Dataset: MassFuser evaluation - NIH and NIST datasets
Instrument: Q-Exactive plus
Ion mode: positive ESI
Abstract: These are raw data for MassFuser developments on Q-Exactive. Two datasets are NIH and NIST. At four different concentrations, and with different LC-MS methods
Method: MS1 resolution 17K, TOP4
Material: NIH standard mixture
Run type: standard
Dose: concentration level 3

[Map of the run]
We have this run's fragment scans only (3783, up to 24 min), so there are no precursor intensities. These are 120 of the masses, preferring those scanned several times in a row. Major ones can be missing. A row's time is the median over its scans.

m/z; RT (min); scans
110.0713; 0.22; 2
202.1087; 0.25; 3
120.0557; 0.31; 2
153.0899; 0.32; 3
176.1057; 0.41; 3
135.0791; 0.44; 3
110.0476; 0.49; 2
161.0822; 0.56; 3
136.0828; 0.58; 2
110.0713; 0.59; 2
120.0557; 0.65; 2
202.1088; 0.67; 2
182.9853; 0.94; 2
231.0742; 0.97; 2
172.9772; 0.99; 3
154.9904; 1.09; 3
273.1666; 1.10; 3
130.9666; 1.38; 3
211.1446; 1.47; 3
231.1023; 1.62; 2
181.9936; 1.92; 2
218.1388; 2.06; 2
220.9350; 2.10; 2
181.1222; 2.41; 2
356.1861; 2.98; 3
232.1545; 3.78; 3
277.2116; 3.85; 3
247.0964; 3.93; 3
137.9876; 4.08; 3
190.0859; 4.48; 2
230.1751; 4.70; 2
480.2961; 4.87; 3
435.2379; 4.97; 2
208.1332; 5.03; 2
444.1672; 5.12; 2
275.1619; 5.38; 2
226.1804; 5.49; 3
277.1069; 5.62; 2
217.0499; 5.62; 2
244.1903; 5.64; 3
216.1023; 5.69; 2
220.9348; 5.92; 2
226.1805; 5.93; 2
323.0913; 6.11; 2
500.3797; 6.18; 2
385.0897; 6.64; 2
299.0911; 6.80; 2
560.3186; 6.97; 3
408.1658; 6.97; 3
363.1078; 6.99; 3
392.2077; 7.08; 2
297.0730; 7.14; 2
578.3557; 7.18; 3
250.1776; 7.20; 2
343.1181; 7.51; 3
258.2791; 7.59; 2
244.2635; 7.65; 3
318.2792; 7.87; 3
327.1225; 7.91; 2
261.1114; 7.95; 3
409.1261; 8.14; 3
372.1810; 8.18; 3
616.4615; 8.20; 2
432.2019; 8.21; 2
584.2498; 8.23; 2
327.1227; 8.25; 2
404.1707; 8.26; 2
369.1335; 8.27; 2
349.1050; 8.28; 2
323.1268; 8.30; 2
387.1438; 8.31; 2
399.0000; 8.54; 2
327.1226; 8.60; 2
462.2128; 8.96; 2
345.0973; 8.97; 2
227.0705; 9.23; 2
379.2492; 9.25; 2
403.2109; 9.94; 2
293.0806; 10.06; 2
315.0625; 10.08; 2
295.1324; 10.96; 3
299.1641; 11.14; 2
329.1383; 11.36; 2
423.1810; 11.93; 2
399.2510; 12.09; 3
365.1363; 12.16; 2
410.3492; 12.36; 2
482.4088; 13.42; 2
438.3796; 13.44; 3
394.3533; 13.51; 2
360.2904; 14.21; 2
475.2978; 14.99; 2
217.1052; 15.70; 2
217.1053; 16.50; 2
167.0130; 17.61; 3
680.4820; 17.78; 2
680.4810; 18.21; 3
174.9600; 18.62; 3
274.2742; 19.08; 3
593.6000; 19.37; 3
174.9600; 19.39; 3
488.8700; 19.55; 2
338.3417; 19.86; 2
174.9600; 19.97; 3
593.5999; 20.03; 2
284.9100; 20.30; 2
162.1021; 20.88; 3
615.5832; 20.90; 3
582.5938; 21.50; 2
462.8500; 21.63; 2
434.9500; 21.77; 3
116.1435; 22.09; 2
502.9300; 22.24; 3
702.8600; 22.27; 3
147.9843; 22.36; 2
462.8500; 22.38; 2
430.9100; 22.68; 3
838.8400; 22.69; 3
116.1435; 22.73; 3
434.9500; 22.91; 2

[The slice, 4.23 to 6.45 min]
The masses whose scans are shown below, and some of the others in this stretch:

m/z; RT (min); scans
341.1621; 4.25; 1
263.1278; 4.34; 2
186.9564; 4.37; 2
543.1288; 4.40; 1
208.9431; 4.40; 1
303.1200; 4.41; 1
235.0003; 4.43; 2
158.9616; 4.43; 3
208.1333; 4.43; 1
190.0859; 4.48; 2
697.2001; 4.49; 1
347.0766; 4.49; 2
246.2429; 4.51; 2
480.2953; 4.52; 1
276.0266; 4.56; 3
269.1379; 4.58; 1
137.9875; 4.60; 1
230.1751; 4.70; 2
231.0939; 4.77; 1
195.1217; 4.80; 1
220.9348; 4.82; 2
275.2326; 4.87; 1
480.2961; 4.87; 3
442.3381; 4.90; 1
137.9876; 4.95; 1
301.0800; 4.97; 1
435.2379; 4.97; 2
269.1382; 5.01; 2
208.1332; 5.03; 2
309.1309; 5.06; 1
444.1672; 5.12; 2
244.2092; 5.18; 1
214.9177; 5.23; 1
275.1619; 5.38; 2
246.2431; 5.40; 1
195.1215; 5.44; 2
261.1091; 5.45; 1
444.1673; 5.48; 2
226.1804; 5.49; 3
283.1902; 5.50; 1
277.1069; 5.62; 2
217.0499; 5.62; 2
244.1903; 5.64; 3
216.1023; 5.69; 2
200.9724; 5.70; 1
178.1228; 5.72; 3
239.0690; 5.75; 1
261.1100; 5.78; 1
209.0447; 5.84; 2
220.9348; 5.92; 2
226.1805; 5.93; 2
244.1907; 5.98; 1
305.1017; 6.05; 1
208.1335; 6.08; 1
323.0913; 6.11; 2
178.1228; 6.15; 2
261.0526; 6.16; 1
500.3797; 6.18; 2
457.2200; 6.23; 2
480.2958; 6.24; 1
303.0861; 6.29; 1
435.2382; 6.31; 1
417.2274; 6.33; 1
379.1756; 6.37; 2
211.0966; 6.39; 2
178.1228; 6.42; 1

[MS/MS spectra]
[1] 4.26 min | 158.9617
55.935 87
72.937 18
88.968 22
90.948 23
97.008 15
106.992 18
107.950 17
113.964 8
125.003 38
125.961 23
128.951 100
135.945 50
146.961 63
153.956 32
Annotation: Reads as salt cluster ion. Estimated probability 0.80.

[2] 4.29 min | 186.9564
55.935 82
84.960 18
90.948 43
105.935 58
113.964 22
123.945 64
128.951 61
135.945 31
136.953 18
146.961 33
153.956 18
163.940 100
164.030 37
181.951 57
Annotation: Reads as inorganic or metal-containing ion. Estimated probability 0.80.

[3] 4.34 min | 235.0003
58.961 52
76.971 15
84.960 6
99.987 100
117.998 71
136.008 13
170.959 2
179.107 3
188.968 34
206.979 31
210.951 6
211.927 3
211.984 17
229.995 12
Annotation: Reads as inorganic or metal-containing ion. Estimated probability 0.80.

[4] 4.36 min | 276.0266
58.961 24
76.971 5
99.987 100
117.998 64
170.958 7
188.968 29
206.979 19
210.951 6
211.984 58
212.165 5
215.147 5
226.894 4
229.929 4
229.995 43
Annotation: Reads as inorganic or metal-containing ion. Estimated probability 0.80.

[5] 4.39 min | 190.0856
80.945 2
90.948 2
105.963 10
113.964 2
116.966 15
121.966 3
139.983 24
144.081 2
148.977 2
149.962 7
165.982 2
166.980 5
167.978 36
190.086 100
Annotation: Ion formula probably C11H12NO2+.

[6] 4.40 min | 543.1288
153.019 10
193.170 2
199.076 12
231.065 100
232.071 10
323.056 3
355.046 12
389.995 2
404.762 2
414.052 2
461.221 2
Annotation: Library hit: O=C1Oc2cc(O)cc(O)c2C(c2ccc(O)cc2)C1C1C(=O)Oc2cc(O)cc(O)c2C1c1ccc(O)cc1; C30H22O10; [M+H]+. Belongs to Neoflavonoids.
Annotated peaks:
355.046 C18H11O8+ loss of C12H12O2
323.056 C18H11O6+
231.065 C13H11O4+
199.076 C13H11O2+
153.019 C7H5O4+

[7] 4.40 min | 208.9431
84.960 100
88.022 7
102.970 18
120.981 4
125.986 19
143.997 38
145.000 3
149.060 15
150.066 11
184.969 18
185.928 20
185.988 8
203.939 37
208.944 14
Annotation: Reads as inorganic or metal-containing ion. Estimated probability 0.80.

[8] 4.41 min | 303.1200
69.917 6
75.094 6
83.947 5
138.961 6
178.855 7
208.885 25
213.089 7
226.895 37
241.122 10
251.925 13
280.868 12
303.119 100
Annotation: Ion formula probably C15H20NaO5+. Another ion of the same compound would help confirm this.

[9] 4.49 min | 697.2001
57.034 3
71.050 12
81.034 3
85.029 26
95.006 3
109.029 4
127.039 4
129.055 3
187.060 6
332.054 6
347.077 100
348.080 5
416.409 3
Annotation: Ion C31H37O18+, likely [M+H]+ of C31H36O18; structure open. Estimated probability 1.00. Likely class: Flavonoids.
Annotated peaks:
347.077 C17H15O8+
187.060 C8H11O5+
85.029 C4H5O2+
71.050 C4H7O+
Candidates for C31H36O18 [M+H]+, with the chance of each:
Haploside C, COc1cc(-c2oc3c(OC)c(OC4OC(COC(C)=O)C(O)C(O)C4OC4OC(C)C(O)C(O)C4O)cc(O)c3c(=O)c2O)ccc1O: 0.27
other: 0.73

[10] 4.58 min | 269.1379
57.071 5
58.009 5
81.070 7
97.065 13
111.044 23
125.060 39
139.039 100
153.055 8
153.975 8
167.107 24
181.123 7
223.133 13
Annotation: The ion is C14H21O5+. Estimated probability 1.00.
Annotated peaks:
223.133 C13H19O3+ loss of CH2O2
181.123 C11H17O2+ loss of C3H4O3
167.107 C10H15O2+ loss of C4H6O3
153.055 C8H9O3+ loss of C6H12O2
139.039 C7H7O3+ loss of C7H14O2
125.060 C7H9O2+ loss of C7H12O3
111.044 C6H7O2+ loss of C8H14O3
97.065 C6H9O+ loss of C8H12O4
81.070 C6H9+ loss of C8H12O5
57.071 C4H9+

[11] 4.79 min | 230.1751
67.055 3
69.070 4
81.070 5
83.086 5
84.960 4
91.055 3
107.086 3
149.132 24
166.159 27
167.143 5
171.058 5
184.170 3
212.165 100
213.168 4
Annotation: Ion C12H24NO3+, likely [M+H]+ of C12H23NO3; structure open. Estimated probability 0.94. Likely class: Fatty Acyls.
Annotated peaks:
212.165 C12H22NO2+ loss of H2O
167.143 C11H19O+ loss of CH5NO2
166.159 C11H20N+ loss of CH2O2 + H2O
149.132 C11H17+
83.086 C6H11+ loss of C6H13NO3
81.070 C6H9+ loss of C6H15NO3
69.070 C5H9+ loss of C7H15NO3
Candidates for C12H23NO3 [M+H]+, with the chance of each:
12-amino-12-oxododecanoic acid, NC(=O)CCCCCCCCCCC(=O)O (in silico): 0.21
other: 0.79

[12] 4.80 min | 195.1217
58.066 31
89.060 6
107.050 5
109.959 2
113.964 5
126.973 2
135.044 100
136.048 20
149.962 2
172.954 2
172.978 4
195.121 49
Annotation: [M]+ of C11H16NO2; best candidate, uncertain: (4-carboxyphenyl)methyl-trimethylazanium, C[N+](C)(C)Cc1ccc(C(=O)O)cc1. The selected precursor is its M+1 isotope peak. Estimated probability 0.52.

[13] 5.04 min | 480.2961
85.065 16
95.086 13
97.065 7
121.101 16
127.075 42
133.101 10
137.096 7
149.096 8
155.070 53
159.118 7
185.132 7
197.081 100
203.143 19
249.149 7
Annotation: Ion C26H42NO7+, likely [M+NH4]+ of C26H38O7; structure open. Estimated probability 0.98. Likely class: Pyrans.
Annotated peaks:
249.149 C15H21O3+
203.143 C14H19O+
197.081 C10H13O4+
185.132 C14H17+
159.118 C12H15+
155.070 C8H11O3+
149.096 C10H13O+
137.096 C9H13O+
133.101 C10H13+
127.075 C7H11O2+
121.101 C9H13+
97.065 C6H9O+
95.086 C7H11+
85.065 C5H9O+
Candidates for C26H38O7 [M+NH4]+, with the chance of each:
COc1c(C)c(C(C)(O)C=C(C)C(O)C(C)=CC2(C)OC(C)C3(C)C(C)OC23)oc(=O)c1C (in silico): 0.11
other: 0.89

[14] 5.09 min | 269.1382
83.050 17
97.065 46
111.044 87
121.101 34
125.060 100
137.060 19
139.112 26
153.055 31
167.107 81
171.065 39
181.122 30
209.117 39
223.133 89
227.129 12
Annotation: The ion is C14H21O5+. Estimated probability 1.00.
Annotated peaks:
227.129 C12H19O4+ loss of C2H2O
223.133 C13H19O3+ loss of CH2O2
209.117 C12H17O3+ loss of C2H4O2
181.122 C11H17O2+ loss of C3H4O3
171.065 C8H11O4+ loss of C6H10O
167.107 C10H15O2+ loss of C4H6O3
153.055 C8H9O3+ loss of C6H12O2
139.112 C9H15O+ loss of C5H6O4
137.060 C8H9O2+ loss of C6H12O3
125.060 C7H9O2+ loss of C7H12O3
121.101 C9H13+ loss of C5H8O5
111.044 C6H7O2+ loss of C8H14O3
97.065 C6H9O+ loss of C8H12O4
83.050 C5H7O+ loss of C9H14O4

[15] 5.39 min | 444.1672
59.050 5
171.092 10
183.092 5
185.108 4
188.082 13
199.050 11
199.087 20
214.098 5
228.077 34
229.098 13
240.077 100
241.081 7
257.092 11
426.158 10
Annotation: Ion C24H22N5O4+, likely [M+H]+ of C24H21N5O4; structure open. Estimated probability 0.98. Likely class: Diazanaphthalenes.
Annotated peaks:
426.158 C24H20N5O3+ loss of H2O
257.092 C14H13N2O3+ loss of C10H9N3O
240.077 C13H10N3O2+
229.098 C13H13N2O2+
228.077 C12H10N3O2+
214.098 C12H12N3O+
199.087 C12H11N2O+
199.050 C11H7N2O2+
188.082 C10H10N3O+
185.108 C12H13N2+
183.092 C12H11N2+
171.092 C11H11N2+
59.050 C3H7O+

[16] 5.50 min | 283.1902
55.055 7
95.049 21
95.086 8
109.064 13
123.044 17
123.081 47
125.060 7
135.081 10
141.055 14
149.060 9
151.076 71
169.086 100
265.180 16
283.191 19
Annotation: Ion C16H27O4+, likely [M+H]+ of C16H26O4; structure open. Estimated probability 0.79.
Annotated peaks:
283.191 C16H27O4+ (precursor)
265.180 C16H25O3+ loss of H2O
169.086 C9H13O3+ loss of C7H14O
151.076 C9H11O2+ loss of C7H16O2
149.060 C9H9O2+
141.055 C7H9O3+ loss of C9H18O
135.081 C9H11O+ loss of C7H16O3
125.060 C7H9O2+ loss of C9H18O2
123.081 C8H11O+ loss of C8H16O3
123.044 C7H7O2+ loss of C9H20O2
109.064 C7H9O+ loss of C9H18O3
95.086 C7H11+ loss of C9H16O4
95.049 C6H7O+ loss of C10H20O3
55.055 C4H7+
Candidates for C16H26O4 [M+H]+, with the chance of each:
Pholiotone A, CCCCCCC(O)CC1CC2=C(O1)C(O)CCC2=O: 0.07
CCCCCCC(O)C1CCC2=C(O1)C(O)CCC2=O: 0.06
Pholiotone B, CCCCCCC(O)CC1CC2=C(CCC(O)C2=O)O1: 0.06
CCCCCC(O)CC1CCC2=C(O1)C(O)CCC2=O: 0.03
other: 0.78

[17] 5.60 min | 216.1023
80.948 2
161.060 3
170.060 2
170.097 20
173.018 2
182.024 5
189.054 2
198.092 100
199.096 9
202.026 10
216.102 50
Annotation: The ion is C13H14NO2+. May be an in-source fragment. Estimated probability 1.00.
Annotated peaks:
216.102 C13H14NO2+ (precursor)
198.092 C13H12NO+ loss of H2O
170.097 C12H12N+ loss of CH2O2

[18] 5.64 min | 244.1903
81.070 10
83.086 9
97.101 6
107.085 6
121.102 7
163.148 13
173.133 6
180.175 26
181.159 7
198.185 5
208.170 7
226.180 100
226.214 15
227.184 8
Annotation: Ion C13H26NO3+, likely [M+H]+ of C13H25NO3; structure open. Estimated probability 0.97. Likely class: Fatty Acyls.
Annotated peaks:
226.180 C13H24NO2+ loss of H2O
208.170 C13H22NO+ loss of 2 H2O
198.185 C12H24NO+ loss of CH2O2
181.159 C12H21O+ loss of CH5NO2
180.175 C12H22N+ loss of CH2O2 + H2O
173.133 C13H17+
163.148 C12H19+
121.102 C9H13+
107.085 C8H11+
97.101 C7H13+ loss of C6H13NO3
83.086 C6H11+ loss of C7H15NO3
81.070 C6H9+ loss of C7H17NO3
Candidates for C13H25NO3 [M+H]+, with the chance of each:
13-amino-13-oxotridecanoic acid, NC(=O)CCCCCCCCCCCC(=O)O (in silico): 0.21
other: 0.79

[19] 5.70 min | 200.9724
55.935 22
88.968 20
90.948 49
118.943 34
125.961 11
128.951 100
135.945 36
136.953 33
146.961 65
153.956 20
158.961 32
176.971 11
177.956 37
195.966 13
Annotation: Reads as inorganic or metal-containing ion. Estimated probability 0.80.

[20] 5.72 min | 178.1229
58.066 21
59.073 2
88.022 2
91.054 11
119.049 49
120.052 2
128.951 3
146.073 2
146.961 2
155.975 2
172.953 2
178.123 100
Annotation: The ion is C11H16NO+. Estimated probability 1.00. Likely class: Benzene and substituted derivatives.
Annotated peaks:
178.123 C11H16NO+ (precursor)
119.049 C8H7O+ loss of C3H9N
91.054 C7H7+ loss of C4H9NO
58.066 C3H8N+ loss of C8H8O
Candidates for C11H16NO [M]+, with the chance of each:
(3-formylphenyl)methyl-trimethylazanium, C[N+](C)(C)Cc1cccc(C=O)c1: 0.34
(2-formylphenyl)methyl-trimethylazanium, C[N+](C)(C)Cc1ccccc1C=O: 0.27
trimethyl(phenacyl)azanium, C[N+](C)(C)CC(=O)c1ccccc1: 0.16
(4-formylphenyl)methyl-trimethylazanium, C[N+](C)(C)Cc1ccc(C=O)cc1: 0.04
other: 0.19

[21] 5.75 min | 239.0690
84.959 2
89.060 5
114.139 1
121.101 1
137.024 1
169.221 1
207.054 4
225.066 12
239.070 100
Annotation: Not annotated.

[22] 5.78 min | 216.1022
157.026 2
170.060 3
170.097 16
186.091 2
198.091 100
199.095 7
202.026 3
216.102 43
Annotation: The ion is C13H14NO2+. May be an in-source fragment. Estimated probability 1.00.
Annotated peaks:
216.102 C13H14NO2+ (precursor)
198.091 C13H12NO+ loss of H2O
170.097 C12H12N+ loss of CH2O2

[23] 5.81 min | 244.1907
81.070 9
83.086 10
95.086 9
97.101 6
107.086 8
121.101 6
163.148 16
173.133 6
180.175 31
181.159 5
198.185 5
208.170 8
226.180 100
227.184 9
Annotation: Ion C13H26NO3+, likely [M+H]+ of C13H25NO3; structure open. Estimated probability 0.99. Likely class: Fatty Acyls.
Annotated peaks:
226.180 C13H24NO2+ loss of H2O
208.170 C13H22NO+ loss of 2 H2O
198.185 C12H24NO+ loss of CH2O2
181.159 C12H21O+ loss of CH5NO2
180.175 C12H22N+ loss of CH2O2 + H2O
173.133 C13H17+
163.148 C12H19+
121.101 C9H13+
107.086 C8H11+
97.101 C7H13+ loss of C6H13NO3
95.086 C7H11+ loss of C6H15NO3
83.086 C6H11+ loss of C7H15NO3
81.070 C6H9+ loss of C7H17NO3
Candidates for C13H25NO3 [M+H]+, with the chance of each:
13-amino-13-oxotridecanoic acid, NC(=O)CCCCCCCCCCCC(=O)O (in silico): 0.21
other: 0.79

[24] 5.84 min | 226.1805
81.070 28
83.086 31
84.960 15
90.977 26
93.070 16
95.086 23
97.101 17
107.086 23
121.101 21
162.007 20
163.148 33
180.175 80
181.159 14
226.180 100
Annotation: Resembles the [M+H-H2O]+ spectrum of FA 13:1;O2 (m/z 227.1642); the precursor differs by +HN -O. Ion formula C13H24NO2+. The scaffold is a hypothesis.
Annotated peaks:
226.180 C13H24NO2+ (precursor)
181.159 C12H21O+ loss of CH3NO
180.175 C12H22N+ loss of CH2O2
163.148 C12H19+ loss of CH5NO2
121.101 C9H13+ loss of C4H11NO2
107.086 C8H11+ loss of C5H13NO2
97.101 C7H13+ loss of C6H11NO2
95.086 C7H11+ loss of C6H13NO2
93.070 C7H9+ loss of C6H15NO2
83.086 C6H11+ loss of C7H13NO2
81.070 C6H9+ loss of C7H15NO2

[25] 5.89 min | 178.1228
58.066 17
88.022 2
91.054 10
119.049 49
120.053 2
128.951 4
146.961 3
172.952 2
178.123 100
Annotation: The ion is C11H16NO+. Estimated probability 1.00. Likely class: Benzene and substituted derivatives.
Annotated peaks:
178.123 C11H16NO+ (precursor)
119.049 C8H7O+ loss of C3H9N
91.054 C7H7+ loss of C4H9NO
58.066 C3H8N+ loss of C8H8O
Candidates for C11H16NO [M]+, with the chance of each:
(3-formylphenyl)methyl-trimethylazanium, C[N+](C)(C)Cc1cccc(C=O)c1: 0.18
(2-formylphenyl)methyl-trimethylazanium, C[N+](C)(C)Cc1ccccc1C=O: 0.18
trimethyl(phenacyl)azanium, C[N+](C)(C)CC(=O)c1ccccc1: 0.16
(4-formylphenyl)methyl-trimethylazanium, C[N+](C)(C)Cc1ccc(C=O)cc1: 0.04
other: 0.44

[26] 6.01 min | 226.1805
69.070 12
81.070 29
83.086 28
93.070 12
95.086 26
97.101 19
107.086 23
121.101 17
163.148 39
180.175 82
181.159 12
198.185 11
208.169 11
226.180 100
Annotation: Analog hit: FA 13:1;O2 | [M+H-H2O]+ | delta -0.9840 | +HN -O. That gives C13H24NO2+. Suggests O replaced by NH (such as acid to amide). The link is tentative.
Annotated peaks:
226.180 C13H24NO2+ (precursor)
181.159 C12H21O+ loss of CH3NO
180.175 C12H22N+ loss of CH2O2
163.148 C12H19+ loss of CH5NO2
121.101 C9H13+ loss of C4H11NO2
107.086 C8H11+ loss of C5H13NO2
97.101 C7H13+ loss of C6H11NO2
95.086 C7H11+ loss of C6H13NO2
93.070 C7H9+ loss of C6H15NO2
83.086 C6H11+ loss of C7H13NO2
81.070 C6H9+ loss of C7H15NO2
69.070 C5H9+ loss of C8H15NO2

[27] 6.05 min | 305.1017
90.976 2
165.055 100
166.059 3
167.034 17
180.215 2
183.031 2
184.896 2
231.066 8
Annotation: Ion C16H17O6+, likely [M+H]+ of C16H16O6; structure open. Estimated probability 0.95.
Annotated peaks:
231.066 C13H11O4+ loss of C3H6O2
167.034 C8H7O4+ loss of C8H10O2
165.055 C9H9O3+ loss of C7H8O3

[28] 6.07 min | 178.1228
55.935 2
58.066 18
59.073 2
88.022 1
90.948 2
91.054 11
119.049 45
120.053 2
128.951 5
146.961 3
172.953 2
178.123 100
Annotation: The ion is C11H16NO+. Estimated probability 1.00. Likely class: Benzene and substituted derivatives.
Annotated peaks:
178.123 C11H16NO+ (precursor)
119.049 C8H7O+ loss of C3H9N
91.054 C7H7+ loss of C4H9NO
58.066 C3H8N+ loss of C8H8O
Candidates for C11H16NO [M]+, with the chance of each:
(3-formylphenyl)methyl-trimethylazanium, C[N+](C)(C)Cc1cccc(C=O)c1: 0.34
(2-formylphenyl)methyl-trimethylazanium, C[N+](C)(C)Cc1ccccc1C=O: 0.27
trimethyl(phenacyl)azanium, C[N+](C)(C)CC(=O)c1ccccc1: 0.16
(4-formylphenyl)methyl-trimethylazanium, C[N+](C)(C)Cc1ccc(C=O)cc1: 0.04
other: 0.19

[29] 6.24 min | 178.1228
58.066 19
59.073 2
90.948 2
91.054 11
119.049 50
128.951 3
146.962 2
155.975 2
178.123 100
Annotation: The ion is C11H16NO+. Estimated probability 1.00. Likely class: Benzene and substituted derivatives.
Annotated peaks:
178.123 C11H16NO+ (precursor)
119.049 C8H7O+ loss of C3H9N
91.054 C7H7+ loss of C4H9NO
58.066 C3H8N+ loss of C8H8O
Candidates for C11H16NO [M]+, with the chance of each:
(3-formylphenyl)methyl-trimethylazanium, C[N+](C)(C)Cc1cccc(C=O)c1: 0.34
(2-formylphenyl)methyl-trimethylazanium, C[N+](C)(C)Cc1ccccc1C=O: 0.27
trimethyl(phenacyl)azanium, C[N+](C)(C)CC(=O)c1ccccc1: 0.16
(4-formylphenyl)methyl-trimethylazanium, C[N+](C)(C)Cc1ccc(C=O)cc1: 0.04
other: 0.19

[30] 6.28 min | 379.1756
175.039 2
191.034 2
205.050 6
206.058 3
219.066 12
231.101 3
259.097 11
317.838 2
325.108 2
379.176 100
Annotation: C20H26O7, seen as [M+H]+. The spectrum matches [2,3-dihydroxy-1-(7-methoxy-2-oxochromen-6-yl)-3-methylbutyl] 3-methylbutanoate [IIN-based: Match], c1(=O)ccc2cc(C(OC(=O)CC(C)C)C(O)C(C)(C)O)c(OC)cc2o1 (MSI level 2). Belongs to Phenylpropanoids and polyketides > Coumarins and derivatives.
Annotated peaks:
379.176 C20H27O7+ (precursor)
259.097 C15H15O4+ loss of C5H12O3
231.101 C14H15O3+ loss of C6H12O4
219.066 C12H11O4+ loss of C8H16O3
206.058 C11H10O4+•
205.050 C11H9O4+ loss of C9H18O3
191.034 C10H7O4+ loss of C10H20O3
175.039 C10H7O3+ from *c1cc2ccc(=O)oc2cc1OC

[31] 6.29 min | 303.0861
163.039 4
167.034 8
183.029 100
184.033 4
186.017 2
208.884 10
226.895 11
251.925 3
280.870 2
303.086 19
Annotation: Ion C16H15O6+, likely [M+H]+ of C16H14O6; structure open. Estimated probability 0.97.
Annotated peaks:
303.086 C16H15O6+ (precursor)
183.029 C8H7O5+ loss of C8H8O
167.034 C8H7O4+ loss of C8H8O2
163.039 C9H7O3+ loss of C7H8O3

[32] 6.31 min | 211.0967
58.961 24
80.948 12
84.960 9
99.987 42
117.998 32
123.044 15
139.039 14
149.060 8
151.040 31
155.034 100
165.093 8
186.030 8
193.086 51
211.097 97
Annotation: The ion is C11H15O4+. Estimated probability 0.99.
Annotated peaks:
211.097 C11H15O4+ (precursor)
193.086 C11H13O3+ loss of H2O
155.034 C7H7O4+ loss of C4H8
151.040 C8H7O3+ loss of C3H8O
149.060 C9H9O2+ loss of C2H6O2
139.039 C7H7O3+ loss of C4H8O
123.044 C7H7O2+ loss of C4H8O2
Candidates for C11H14O4 [M+H]+, with the chance of each:
phlorisovalerophenone, CC(C)CC(=O)c1c(O)cc(O)cc1O: 0.31
1-(2,4,6-trihydroxyphenyl)pentan-1-one, CCCCC(=O)c1c(O)cc(O)cc1O: 0.04
2-methylbutanoyl phloroglucinol, CCC(C)C(=O)c1c(O)cc(O)cc1O: 0.04
CC1(C)CC(=O)C2=C(O1)C(O)C1OC1C2: 0.03
other: 0.58

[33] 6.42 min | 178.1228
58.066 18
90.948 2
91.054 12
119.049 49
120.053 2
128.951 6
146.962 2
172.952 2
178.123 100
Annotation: The ion is C11H16NO+. Estimated probability 1.00. Likely class: Benzene and substituted derivatives.
Annotated peaks:
178.123 C11H16NO+ (precursor)
119.049 C8H7O+ loss of C3H9N
91.054 C7H7+ loss of C4H9NO
58.066 C3H8N+ loss of C8H8O
Candidates for C11H16NO [M]+, with the chance of each:
(3-formylphenyl)methyl-trimethylazanium, C[N+](C)(C)Cc1cccc(C=O)c1: 0.18
(2-formylphenyl)methyl-trimethylazanium, C[N+](C)(C)Cc1ccccc1C=O: 0.18
trimethyl(phenacyl)azanium, C[N+](C)(C)CC(=O)c1ccccc1: 0.16
(4-formylphenyl)methyl-trimethylazanium, C[N+](C)(C)Cc1ccc(C=O)cc1: 0.04
other: 0.44

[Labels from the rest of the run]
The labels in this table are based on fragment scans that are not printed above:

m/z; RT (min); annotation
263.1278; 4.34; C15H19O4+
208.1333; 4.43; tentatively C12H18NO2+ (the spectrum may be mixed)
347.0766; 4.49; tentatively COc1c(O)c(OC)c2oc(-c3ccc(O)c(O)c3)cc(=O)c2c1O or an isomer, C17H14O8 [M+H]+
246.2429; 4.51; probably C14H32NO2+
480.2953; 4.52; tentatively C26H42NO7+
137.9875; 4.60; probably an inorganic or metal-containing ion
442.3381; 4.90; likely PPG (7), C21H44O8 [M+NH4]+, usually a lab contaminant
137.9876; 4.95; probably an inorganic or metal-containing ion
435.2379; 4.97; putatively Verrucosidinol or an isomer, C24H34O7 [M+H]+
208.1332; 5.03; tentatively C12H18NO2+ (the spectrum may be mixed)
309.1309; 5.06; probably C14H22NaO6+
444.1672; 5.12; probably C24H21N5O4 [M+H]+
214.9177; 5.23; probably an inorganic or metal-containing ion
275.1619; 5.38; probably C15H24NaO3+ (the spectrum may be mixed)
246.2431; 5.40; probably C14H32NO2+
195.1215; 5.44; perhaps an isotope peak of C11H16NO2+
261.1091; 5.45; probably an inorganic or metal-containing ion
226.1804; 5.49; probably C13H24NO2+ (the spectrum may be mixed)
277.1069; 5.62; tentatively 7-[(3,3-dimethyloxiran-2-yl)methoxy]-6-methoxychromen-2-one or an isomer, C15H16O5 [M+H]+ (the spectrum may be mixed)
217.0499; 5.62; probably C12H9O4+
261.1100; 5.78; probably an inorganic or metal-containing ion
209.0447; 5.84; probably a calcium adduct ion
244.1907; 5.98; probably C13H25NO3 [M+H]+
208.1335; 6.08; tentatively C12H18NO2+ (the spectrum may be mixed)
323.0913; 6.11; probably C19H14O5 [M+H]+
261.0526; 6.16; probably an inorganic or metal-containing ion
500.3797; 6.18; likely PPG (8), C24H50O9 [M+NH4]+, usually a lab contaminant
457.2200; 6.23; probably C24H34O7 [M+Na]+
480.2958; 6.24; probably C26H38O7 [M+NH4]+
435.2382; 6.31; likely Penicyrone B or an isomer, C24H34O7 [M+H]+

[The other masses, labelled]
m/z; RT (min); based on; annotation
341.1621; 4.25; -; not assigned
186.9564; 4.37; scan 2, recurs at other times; probably an inorganic or metal-containing ion (perhaps background, or a peak's tail)
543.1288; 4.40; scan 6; putatively O=C1Oc2cc(O)cc(O)c2C(c2ccc(O)cc2)C1C1C(=O)Oc2cc(O)cc(O)c2C1c1ccc(O)cc1, C30H22O10 [M+H]+
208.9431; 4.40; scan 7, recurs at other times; probably an inorganic or metal-containing ion (perhaps background, or a peak's tail)
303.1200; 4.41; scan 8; tentatively C15H20NaO5+
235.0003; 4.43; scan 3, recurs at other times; probably an inorganic or metal-containing ion (perhaps background, or a peak's tail)
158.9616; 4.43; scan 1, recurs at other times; probably a salt cluster ion (perhaps background, or a peak's tail)
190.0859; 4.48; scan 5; tentatively C11H12NO2+
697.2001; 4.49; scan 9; probably C31H36O18 [M+H]+
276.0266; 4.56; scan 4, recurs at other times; probably an inorganic or metal-containing ion (perhaps background, or a peak's tail)
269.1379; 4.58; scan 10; C14H21O5+
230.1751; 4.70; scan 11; probably C12H23NO3 [M+H]+
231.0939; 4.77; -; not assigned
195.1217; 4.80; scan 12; perhaps an isotope peak of C11H16NO2+
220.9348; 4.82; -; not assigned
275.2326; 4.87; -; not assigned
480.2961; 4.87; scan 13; probably C26H38O7 [M+NH4]+
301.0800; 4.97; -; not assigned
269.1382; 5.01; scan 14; C14H21O5+
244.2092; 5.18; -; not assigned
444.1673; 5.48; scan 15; probably C24H21N5O4 [M+H]+
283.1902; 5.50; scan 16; probably C16H26O4 [M+H]+
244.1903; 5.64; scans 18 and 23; probably C13H25NO3 [M+H]+
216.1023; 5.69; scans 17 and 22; C13H14NO2+
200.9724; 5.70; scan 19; probably an inorganic or metal-containing ion
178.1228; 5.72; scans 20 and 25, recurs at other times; C11H16NO+ (perhaps background, or a peak's tail)
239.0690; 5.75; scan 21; not assigned
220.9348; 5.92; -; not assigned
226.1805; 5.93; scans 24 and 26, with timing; probably [M+H-H2O]+ of the molecule that gives 244.1907 (C13H25NO3)
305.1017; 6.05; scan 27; probably C16H16O6 [M+H]+
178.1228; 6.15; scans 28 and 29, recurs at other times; C11H16NO+ (perhaps background, or a peak's tail)
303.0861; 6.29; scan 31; probably C16H14O6 [M+H]+
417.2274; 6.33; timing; probably [M+H-H2O]+ of the molecule that gives 435.2382 (likely Penicyrone B or an isomer)
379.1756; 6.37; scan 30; putatively [2,3-dihydroxy-1-(7-methoxy-2-oxochromen-6-yl)-3-methylbutyl] 3-methylbutanoate [IIN-based: Match], C20H26O7 [M+H]+
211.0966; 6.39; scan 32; C11H15O4+
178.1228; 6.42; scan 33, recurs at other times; C11H16NO+ (perhaps background, or a peak's tail)

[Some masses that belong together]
- At 5.98 min, 2 masses probably come from one molecule, C13H25NO3: 244.1907 [M+H]+ and 226.1805 [M+H-H2O]+.
- At 6.31 min, 2 masses probably come from one molecule, likely Penicyrone B or an isomer (C24H34O7): 435.2382 [M+H]+ and 417.2274 [M+H-H2O]+.